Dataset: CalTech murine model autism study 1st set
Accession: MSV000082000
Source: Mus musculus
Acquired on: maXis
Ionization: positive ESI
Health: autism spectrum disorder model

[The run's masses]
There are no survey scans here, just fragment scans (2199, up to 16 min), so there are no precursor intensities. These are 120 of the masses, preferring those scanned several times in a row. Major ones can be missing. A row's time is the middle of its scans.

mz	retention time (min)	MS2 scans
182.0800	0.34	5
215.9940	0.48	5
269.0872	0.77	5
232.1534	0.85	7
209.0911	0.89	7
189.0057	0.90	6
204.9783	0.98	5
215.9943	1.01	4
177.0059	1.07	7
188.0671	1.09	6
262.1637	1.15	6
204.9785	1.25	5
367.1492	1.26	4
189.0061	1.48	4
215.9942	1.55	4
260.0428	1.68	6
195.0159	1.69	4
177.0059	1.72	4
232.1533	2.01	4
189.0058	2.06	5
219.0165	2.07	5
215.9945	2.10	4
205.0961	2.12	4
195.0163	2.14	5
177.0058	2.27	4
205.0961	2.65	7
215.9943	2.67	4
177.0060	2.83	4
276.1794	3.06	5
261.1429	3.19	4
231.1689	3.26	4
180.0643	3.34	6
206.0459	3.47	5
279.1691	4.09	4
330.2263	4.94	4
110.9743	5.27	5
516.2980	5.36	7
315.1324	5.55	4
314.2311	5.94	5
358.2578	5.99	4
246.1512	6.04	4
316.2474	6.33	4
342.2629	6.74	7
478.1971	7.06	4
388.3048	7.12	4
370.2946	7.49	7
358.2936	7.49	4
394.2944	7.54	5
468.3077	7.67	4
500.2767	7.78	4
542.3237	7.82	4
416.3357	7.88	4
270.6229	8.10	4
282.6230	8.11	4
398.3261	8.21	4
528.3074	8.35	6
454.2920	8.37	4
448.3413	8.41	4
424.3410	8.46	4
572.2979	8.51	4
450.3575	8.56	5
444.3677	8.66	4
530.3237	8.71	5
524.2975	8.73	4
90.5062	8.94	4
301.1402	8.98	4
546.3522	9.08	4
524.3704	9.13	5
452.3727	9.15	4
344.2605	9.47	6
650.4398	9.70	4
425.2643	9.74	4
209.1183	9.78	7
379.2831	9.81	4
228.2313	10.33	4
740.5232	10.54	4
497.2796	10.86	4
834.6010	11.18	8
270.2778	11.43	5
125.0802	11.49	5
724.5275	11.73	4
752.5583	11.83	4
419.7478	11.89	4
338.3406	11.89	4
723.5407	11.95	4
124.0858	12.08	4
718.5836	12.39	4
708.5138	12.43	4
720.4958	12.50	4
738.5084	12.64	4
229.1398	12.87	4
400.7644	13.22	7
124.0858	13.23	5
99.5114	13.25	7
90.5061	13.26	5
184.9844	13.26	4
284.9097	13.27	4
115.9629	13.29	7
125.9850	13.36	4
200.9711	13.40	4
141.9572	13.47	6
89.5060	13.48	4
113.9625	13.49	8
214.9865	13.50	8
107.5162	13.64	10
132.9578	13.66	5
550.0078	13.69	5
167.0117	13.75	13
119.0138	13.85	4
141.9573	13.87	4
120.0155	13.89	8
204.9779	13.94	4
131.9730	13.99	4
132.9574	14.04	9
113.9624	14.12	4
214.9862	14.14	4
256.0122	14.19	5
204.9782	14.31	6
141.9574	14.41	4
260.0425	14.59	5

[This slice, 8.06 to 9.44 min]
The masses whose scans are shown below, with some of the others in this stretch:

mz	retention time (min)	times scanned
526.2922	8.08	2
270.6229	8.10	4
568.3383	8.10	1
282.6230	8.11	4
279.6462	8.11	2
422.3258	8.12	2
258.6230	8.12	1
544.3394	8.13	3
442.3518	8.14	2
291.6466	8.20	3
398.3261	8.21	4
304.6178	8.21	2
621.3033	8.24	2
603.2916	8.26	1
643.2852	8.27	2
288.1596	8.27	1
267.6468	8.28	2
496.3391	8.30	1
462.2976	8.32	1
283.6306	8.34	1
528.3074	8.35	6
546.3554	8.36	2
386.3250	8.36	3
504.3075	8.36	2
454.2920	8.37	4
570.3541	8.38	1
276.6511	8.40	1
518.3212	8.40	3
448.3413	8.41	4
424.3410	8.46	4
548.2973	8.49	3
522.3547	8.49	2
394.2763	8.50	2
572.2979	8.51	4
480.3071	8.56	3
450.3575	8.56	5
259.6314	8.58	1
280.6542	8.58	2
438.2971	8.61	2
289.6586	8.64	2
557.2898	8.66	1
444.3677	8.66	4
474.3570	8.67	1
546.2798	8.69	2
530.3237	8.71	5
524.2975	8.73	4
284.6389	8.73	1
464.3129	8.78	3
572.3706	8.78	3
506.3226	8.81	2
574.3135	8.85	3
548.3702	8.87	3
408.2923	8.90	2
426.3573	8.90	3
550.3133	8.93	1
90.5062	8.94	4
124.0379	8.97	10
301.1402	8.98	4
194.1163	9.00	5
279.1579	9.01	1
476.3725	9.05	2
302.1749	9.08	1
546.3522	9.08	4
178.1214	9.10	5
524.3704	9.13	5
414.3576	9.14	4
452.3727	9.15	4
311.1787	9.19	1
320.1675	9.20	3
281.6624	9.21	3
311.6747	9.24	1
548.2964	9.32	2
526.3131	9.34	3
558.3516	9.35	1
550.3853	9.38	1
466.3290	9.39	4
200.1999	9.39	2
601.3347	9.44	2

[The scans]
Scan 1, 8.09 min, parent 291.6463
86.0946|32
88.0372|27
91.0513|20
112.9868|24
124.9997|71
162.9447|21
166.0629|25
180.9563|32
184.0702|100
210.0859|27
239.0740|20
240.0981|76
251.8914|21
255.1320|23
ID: Not annotated.

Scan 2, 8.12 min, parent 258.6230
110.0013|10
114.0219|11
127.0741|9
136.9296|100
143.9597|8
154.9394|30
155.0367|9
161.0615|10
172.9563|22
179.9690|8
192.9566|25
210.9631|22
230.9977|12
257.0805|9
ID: Reads as inorganic or metal-containing ion. (p = 0.65)

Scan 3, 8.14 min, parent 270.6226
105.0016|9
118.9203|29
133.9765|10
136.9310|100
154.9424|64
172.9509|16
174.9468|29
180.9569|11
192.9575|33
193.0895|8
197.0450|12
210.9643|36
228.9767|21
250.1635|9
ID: Reads as inorganic or metal-containing ion. (p = 0.65)

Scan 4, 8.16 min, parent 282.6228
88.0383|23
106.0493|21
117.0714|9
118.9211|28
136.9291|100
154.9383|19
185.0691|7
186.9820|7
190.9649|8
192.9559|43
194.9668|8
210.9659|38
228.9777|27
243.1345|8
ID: Reads as inorganic or metal-containing ion. (p = 0.80)

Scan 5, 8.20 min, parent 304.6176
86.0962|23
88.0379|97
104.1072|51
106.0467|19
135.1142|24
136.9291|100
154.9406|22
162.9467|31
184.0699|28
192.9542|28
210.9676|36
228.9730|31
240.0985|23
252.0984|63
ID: Not annotated.

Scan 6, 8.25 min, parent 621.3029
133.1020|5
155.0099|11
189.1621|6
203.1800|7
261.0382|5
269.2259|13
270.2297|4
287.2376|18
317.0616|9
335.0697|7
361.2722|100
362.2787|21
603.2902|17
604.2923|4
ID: Probably LPI 20:4, C29H49O12P, as [M+H]+. (p = 0.87).
Annotated peaks:
- 603.2902 C29H48O11P+ loss of H2O
- 362.2787 C23H38O3+•
- 361.2722 C23H37O3+
- 317.0616 C9H18O10P+
- 269.2259 C20H29+
- 261.0382 C13H9O6+
- 189.1621 C14H21+
- 155.0099 C3H8O5P+

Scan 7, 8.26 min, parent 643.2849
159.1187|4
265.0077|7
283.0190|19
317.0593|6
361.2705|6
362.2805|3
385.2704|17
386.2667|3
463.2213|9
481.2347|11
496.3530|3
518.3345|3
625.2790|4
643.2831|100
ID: Appears at about the same time as scan 6, and together they fit one molecule, C29H49O12P, as [M+H]+ there and [M+Na]+ here. Probably LPI 20:4, C29H49O12P, as [M+Na]+. Another ion of the same compound would help confirm this. (p = 0.81).
Annotated peaks:
- 643.2831 C29H49NaO12P+ precursor
- 463.2213 C23H37NaO6P+
- 362.2805 C23H38O3+•
- 265.0077 C6H11NaO8P+

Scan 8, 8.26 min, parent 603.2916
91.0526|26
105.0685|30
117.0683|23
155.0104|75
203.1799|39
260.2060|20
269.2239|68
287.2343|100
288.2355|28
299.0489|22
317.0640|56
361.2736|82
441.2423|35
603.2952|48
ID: Appears at about the same time as scan 6, and the two masses fit one molecule, C29H49O12P, as [M+H]+ there and [M+H-H2O]+ here. That would make the ion C29H48O11P+.

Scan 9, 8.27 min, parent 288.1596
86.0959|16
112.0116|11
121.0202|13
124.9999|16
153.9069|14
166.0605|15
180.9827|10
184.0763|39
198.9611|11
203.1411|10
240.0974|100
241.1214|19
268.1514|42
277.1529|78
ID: Unknown.

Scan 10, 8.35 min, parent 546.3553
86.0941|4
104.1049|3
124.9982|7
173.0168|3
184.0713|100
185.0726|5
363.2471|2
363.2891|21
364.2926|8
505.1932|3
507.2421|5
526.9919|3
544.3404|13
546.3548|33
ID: C28H53NO7P+; most likely C28H52NO7P as [M+H]+. No structure assigned. A better scan would help confirm this. (p = 0.72).
Annotated peaks:
- 546.3548 C28H53NO7P+ precursor
- 124.9982 C2H6O4P+

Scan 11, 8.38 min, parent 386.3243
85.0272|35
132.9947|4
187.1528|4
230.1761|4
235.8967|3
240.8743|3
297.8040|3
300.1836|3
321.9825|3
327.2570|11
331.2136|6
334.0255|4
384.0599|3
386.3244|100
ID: The ion is C22H44NO4+. (p = 0.96). Likely class: Fatty Acyls. A better scan would help confirm this.
Annotated peaks:
- 386.3244 C22H44NO4+ precursor
- 85.0272 C4H5O2+

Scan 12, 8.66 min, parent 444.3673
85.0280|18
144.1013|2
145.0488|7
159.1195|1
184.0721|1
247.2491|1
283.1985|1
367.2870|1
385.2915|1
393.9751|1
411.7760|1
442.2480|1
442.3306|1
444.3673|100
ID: Lipid: CAR 18:0;O (C25H49NO5, [M+H]+).
Annotated peaks:
- 444.3673 C25H50NO5+ precursor
- 385.2915 C22H41O5+ loss of C3H9N
- 145.0488 C6H9O4+
- 144.1013 C7H14NO2+
- 85.0280 C4H5O2+

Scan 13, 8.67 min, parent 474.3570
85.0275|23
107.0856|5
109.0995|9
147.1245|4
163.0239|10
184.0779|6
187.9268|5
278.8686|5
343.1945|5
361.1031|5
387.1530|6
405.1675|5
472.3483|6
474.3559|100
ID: Tentative composition C29H48NO4+.

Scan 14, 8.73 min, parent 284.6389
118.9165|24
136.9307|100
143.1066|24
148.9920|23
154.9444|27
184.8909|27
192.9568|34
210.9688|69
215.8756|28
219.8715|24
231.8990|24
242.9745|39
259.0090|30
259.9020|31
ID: Reads as inorganic or metal-containing ion. (p = 0.65)

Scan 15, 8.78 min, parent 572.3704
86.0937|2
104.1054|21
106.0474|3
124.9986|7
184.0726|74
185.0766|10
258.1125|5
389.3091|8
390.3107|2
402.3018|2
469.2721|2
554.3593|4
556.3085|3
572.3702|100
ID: [M+H]+ of LPC 22:4, C30H54NO7P (rule-based lipid annotation). The chain is known only by its carbons and double bonds.
Annotated peaks:
- 572.3702 C30H55NO7P+ precursor
- 554.3593 C30H53NO6P+ loss of H2O
- 184.0726 C5H15NO4P+
- 124.9986 C2H6O4P+

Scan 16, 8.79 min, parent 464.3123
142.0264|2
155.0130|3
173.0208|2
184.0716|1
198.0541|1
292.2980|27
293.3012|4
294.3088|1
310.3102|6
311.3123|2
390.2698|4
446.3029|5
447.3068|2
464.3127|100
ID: C23H47NO6P+; most likely C23H46NO6P as [M+H]+. No structure assigned. (p = 0.95). Likely class: Glycerophospholipids.
Annotated peaks:
- 464.3127 C23H47NO6P+ precursor
- 292.2980 C20H38N+
- 184.0716 C5H15NO4P+
- 173.0208 C3H10O6P+
- 142.0264 C2H9NO4P+
Candidates for C23H46NO6P [M+H]+, with the chance of each:
- 14% CCCCCC=CCC=CCCCCCCCCNCCOP(=O)(O)OCC(O)CO (in silico)
- 86% other

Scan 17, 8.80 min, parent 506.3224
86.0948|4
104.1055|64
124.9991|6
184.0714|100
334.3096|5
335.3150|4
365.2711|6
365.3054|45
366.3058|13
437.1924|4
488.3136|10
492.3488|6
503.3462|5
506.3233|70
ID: The ion is C25H49NO7P+. (p = 0.98). Likely class: Glycerophospholipids. A better scan would help confirm this.
Annotated peaks:
- 506.3233 C25H49NO7P+ precursor
- 334.3096 C22H40NO+
- 184.0714 C5H15NO4P+
- 124.9991 C2H6O4P+
- 104.1055 C5H14NO+

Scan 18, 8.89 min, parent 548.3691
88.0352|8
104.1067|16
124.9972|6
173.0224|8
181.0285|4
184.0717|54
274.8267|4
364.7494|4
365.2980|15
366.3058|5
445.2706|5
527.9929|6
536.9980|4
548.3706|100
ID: Lipid: LPC 20:2 (C28H54NO7P, [M+H]+).
Annotated peaks:
- 548.3706 C28H55NO7P+ precursor
- 445.2706 C23H42O6P+
- 184.0717 C5H15NO4P+
- 104.1067 C5H14NO+

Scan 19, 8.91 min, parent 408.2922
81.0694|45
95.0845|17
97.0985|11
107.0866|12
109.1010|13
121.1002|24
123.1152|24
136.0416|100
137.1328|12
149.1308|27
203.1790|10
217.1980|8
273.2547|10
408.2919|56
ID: C24H42NO2S+; most likely C24H41NO2S as [M+H]+. No structure assigned. (p = 0.93). Likely class: Prenol lipids.
Annotated peaks:
- 408.2919 C24H42NO2S+ precursor
- 217.1980 C13H29S+
- 203.1790 C15H23+
- 149.1308 C11H17+
- 136.0416 C4H10NO2S+
- 123.1152 C9H15+
- 121.1002 C9H13+
- 109.1010 C8H13+
- 95.0845 C7H11+
- 81.0694 C6H9+
Candidates for C24H41NO2S [M+H]+, with the chance of each:
- 33% COC(=O)C(N)CSCC=C(C)CCC=C(C)CCC=C(C)CCC=C(C)C
- 5% COC(=O)C(CS)NCC=C(C)CCC=C(C)CCC=C(C)CCC=C(C)C
- 3% COC(=O)C(N)CSC(C=C(C)CCC=C(C)C)CC=C(C)CCC=C(C)C
- 59% other

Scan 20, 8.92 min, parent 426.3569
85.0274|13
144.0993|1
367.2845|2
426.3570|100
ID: The ion is C25H48NO4+. (p = 1.00). Likely class: Fatty Acyls.
Annotated peaks:
- 426.3570 C25H48NO4+ precursor
- 85.0274 C4H5O2+

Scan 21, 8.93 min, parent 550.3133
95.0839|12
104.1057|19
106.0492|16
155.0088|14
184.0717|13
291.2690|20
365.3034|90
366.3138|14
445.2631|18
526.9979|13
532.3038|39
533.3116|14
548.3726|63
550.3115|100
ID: Probably LPS 20:2, C26H48NO9P, as [M+H]+.

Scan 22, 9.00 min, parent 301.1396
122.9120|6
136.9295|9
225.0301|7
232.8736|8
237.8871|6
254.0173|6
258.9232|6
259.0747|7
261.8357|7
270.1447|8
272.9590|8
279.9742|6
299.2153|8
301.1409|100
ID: The ion is C16H22NaO4+. Another ion of the same compound would help confirm this.

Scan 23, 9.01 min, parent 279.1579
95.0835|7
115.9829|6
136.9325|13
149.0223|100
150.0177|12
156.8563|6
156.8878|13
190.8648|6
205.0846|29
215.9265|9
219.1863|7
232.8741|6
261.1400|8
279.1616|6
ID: [M+H]+ of C16H22O4; a weak lead is Dibutyl phthalate, CCCCOC(=O)c1ccccc1C(=O)OCCCC or something close to it. (p = 0.57). Likely class: Benzene and substituted derivatives.
Annotated peaks:
- 205.0846 C12H13O3+ loss of C4H10O
- 149.0223 C8H5O3+
Candidates for C16H22O4 [M+H]+, with the chance of each:
- 33% Dibutyl phthalate, CCCCOC(=O)c1ccccc1C(=O)OCCCC
- 14% Butyl isobutyl phthalate, CCCCOC(=O)c1ccccc1C(=O)OCC(C)C
- 5% Diisobutyl phthalate, CC(C)COC(=O)c1ccccc1C(=O)OCC(C)C
- 4% Octyl hydrogen phthalate, CCCCCCCCOC(=O)c1ccccc1C(=O)O
- 44% other

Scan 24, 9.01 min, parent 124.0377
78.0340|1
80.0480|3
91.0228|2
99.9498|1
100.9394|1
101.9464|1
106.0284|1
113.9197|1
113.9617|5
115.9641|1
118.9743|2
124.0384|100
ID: Mass differences fit CO2 to 80.0480.

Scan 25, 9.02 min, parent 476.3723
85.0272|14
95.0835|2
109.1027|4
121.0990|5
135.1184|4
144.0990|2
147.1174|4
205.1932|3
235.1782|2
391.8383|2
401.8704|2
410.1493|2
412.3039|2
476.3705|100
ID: Tentative composition C29H50NO4+.

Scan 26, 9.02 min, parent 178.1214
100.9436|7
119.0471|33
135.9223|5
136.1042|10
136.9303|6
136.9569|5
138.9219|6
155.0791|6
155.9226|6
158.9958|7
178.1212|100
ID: The ion is C11H16NO+. A better scan would help confirm this.

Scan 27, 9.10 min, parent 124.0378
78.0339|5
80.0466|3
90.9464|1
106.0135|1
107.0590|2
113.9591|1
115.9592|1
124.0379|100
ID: No confident match or formula.

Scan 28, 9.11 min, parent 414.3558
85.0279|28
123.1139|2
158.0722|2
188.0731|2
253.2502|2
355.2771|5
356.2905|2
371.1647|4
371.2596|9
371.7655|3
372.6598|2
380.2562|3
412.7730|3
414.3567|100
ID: Tentative composition C24H48NO4+. (p = 0.84). Likely class: Fatty Acyls.
Annotated peaks:
- 414.3567 C24H48NO4+ precursor
- 253.2502 C17H33O+
- 85.0279 C4H5O2+

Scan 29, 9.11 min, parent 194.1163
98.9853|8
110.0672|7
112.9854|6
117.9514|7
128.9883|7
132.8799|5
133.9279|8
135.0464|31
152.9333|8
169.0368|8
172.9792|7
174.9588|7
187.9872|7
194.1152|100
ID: The ion is C11H16NO2+. A better scan would help confirm this.

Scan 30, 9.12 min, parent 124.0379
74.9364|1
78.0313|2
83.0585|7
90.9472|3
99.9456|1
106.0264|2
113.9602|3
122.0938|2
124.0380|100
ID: Mass differences fit H2O to 106.0264, CH2O2 to 78.0313.

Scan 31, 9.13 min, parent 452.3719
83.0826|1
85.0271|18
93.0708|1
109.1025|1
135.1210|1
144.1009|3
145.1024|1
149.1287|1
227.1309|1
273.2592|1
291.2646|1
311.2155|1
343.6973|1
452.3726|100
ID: The ion is C27H50NO4+. (p = 0.99). Likely class: Fatty Acyls.
Annotated peaks:
- 452.3726 C27H50NO4+ precursor
- 144.1009 C7H14NO2+
- 85.0271 C4H5O2+

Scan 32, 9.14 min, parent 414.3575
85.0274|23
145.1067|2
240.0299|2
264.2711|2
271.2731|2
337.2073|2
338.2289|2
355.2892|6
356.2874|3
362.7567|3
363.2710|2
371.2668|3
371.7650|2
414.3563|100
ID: Tentative composition C24H48NO4+. (p = 0.55). Likely class: Fatty Acyls.
Annotated peaks:
- 414.3563 C24H48NO4+ precursor
- 85.0274 C4H5O2+

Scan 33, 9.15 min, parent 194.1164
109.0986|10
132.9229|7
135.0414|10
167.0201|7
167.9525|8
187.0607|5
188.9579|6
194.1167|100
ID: The ion is C11H16NO2+. A better scan would help confirm this.

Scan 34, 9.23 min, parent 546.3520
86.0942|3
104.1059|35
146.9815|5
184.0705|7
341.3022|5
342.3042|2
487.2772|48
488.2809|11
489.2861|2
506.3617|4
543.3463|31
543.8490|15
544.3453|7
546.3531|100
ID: Probably LPC 18:0, C26H54NO7P, as [M+Na]+. (p = 0.85).
Annotated peaks:
- 546.3531 C26H54NNaO7P+ precursor
- 487.2772 C23H45NaO7P+ loss of C3H9N
- 341.3022 C21H41O3+
- 146.9815 C2H5NaO4P+
- 104.1059 C5H14NO+

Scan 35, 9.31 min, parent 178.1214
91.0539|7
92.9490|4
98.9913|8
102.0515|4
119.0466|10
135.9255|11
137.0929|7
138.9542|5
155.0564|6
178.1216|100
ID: The ion is C11H16NO+. A better scan would help confirm this.

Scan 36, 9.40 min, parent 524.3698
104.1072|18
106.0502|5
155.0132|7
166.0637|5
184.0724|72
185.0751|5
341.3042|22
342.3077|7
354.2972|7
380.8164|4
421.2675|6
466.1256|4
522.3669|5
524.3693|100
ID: Comes out with scan 34, and together they fit one molecule, C26H54NO7P, as [M+Na]+ there and [M+H]+ here. Lipid: LPC 18:0 (C26H54NO7P, [M+H]+).
Annotated peaks:
- 421.2675 C21H42O6P+
- 354.2972 C21H40NO3+
- 341.3042 C21H41O3+
- 184.0724 C5H15NO4P+
- 166.0637 C12H8N+
- 106.0502 C3H8NO3+
- 104.1072 C5H14NO+

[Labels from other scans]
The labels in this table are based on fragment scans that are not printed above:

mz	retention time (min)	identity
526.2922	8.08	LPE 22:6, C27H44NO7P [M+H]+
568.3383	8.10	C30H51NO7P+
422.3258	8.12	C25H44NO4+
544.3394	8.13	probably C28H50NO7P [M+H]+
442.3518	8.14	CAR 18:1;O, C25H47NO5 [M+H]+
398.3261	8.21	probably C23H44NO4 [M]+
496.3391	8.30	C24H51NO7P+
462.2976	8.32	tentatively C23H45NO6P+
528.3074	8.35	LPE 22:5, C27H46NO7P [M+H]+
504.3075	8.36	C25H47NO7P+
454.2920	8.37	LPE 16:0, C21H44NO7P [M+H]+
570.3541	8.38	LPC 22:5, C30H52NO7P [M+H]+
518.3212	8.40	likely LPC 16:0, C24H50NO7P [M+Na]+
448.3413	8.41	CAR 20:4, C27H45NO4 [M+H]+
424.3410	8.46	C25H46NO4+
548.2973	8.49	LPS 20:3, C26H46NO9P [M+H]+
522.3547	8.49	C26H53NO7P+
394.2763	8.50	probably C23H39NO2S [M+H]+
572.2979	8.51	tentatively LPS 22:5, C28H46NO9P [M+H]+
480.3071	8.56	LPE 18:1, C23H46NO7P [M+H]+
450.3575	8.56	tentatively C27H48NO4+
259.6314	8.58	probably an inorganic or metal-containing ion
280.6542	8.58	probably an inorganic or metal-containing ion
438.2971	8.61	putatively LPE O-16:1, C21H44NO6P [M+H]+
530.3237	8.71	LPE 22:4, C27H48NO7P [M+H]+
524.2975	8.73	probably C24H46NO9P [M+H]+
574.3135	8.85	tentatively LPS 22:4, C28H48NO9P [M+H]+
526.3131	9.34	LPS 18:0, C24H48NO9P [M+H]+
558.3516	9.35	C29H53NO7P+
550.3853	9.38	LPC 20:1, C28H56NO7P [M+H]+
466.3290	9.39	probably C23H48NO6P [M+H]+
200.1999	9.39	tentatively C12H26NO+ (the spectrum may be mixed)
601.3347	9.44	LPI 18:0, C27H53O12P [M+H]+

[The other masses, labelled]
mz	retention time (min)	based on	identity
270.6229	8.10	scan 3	probably an inorganic or metal-containing ion
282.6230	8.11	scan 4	probably an inorganic or metal-containing ion
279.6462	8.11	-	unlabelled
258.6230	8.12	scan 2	probably an inorganic or metal-containing ion
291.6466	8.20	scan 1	unlabelled
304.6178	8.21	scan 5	unlabelled
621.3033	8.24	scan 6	likely LPI 20:4, C29H49O12P [M+H]+
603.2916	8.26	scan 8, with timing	probably [M+H-H2O]+ of the molecule that gives 621.3033 (likely LPI 20:4)
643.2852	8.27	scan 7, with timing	probably [M+Na]+ of the molecule that gives 621.3033 (likely LPI 20:4)
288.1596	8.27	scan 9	unlabelled
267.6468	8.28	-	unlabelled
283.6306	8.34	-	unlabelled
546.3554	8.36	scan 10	probably C28H52NO7P [M+H]+
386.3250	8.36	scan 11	probably C22H44NO4+
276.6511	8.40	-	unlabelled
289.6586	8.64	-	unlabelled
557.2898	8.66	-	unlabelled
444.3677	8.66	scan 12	CAR 18:0;O, C25H49NO5 [M+H]+
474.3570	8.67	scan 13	tentatively C29H48NO4+
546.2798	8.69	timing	probably [M+Na]+ of the molecule that gives 524.2975 (C24H46NO9P)
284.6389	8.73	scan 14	probably an inorganic or metal-containing ion
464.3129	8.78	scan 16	probably C23H46NO6P [M+H]+
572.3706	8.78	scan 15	LPC 22:4, C30H54NO7P [M+H]+
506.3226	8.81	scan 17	probably C25H49NO7P+
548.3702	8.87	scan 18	LPC 20:2, C28H54NO7P [M+H]+
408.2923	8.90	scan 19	probably C24H41NO2S [M+H]+
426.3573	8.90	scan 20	C25H48NO4+
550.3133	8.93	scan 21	likely LPS 20:2, C26H48NO9P [M+H]+
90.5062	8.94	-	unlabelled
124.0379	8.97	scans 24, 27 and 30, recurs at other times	unlabelled (perhaps background, or a peak's tail)
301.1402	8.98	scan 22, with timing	probably [M+Na]+ of the molecule that gives 279.1579 (tentatively Dibutyl phthalate or an isomer), usually a lab contaminant
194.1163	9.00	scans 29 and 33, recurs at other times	probably C11H16NO2+ (perhaps background, or a peak's tail)
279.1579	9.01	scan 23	tentatively Dibutyl phthalate or an isomer, C16H22O4 [M+H]+, usually a lab contaminant
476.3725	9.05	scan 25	tentatively C29H50NO4+
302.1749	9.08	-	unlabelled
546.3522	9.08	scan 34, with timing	probably [M+Na]+ of the molecule that gives 524.3704 (LPC 18:0)
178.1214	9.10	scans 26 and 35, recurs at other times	probably C11H16NO+ (perhaps background, or a peak's tail)
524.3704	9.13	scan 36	LPC 18:0, C26H54NO7P [M+H]+
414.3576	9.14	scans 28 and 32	tentatively C24H48NO4+
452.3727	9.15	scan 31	C27H50NO4+
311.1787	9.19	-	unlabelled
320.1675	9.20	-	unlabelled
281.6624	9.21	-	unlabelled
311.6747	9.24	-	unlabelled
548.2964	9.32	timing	probably [M+Na]+ of the molecule that gives 526.3131 (LPS 18:0)

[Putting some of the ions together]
- At 8.24 min, 3 masses probably come from one molecule, likely LPI 20:4 (C29H49O12P): 621.3033 [M+H]+, 643.2852 [M+Na]+ and 603.2916 [M+H-H2O]+.
- At 8.73 min, 2 masses probably come from one molecule, C24H46NO9P: 524.2975 [M+H]+ and 546.2798 [M+Na]+.
- At 9.01 min, 2 masses probably come from one molecule, tentatively Dibutyl phthalate or an isomer (C16H22O4), usually a lab contaminant: 279.1579 [M+H]+ and 301.1402 [M+Na]+.
- At 9.13 min, 2 masses probably come from one molecule, LPC 18:0 (C26H54NO7P): 524.3704 [M+H]+ and 546.3522 [M+Na]+.
- At 9.34 min, 2 masses probably come from one molecule, LPS 18:0 (C24H48NO9P): 526.3131 [M+H]+ and 548.2964 [M+Na]+.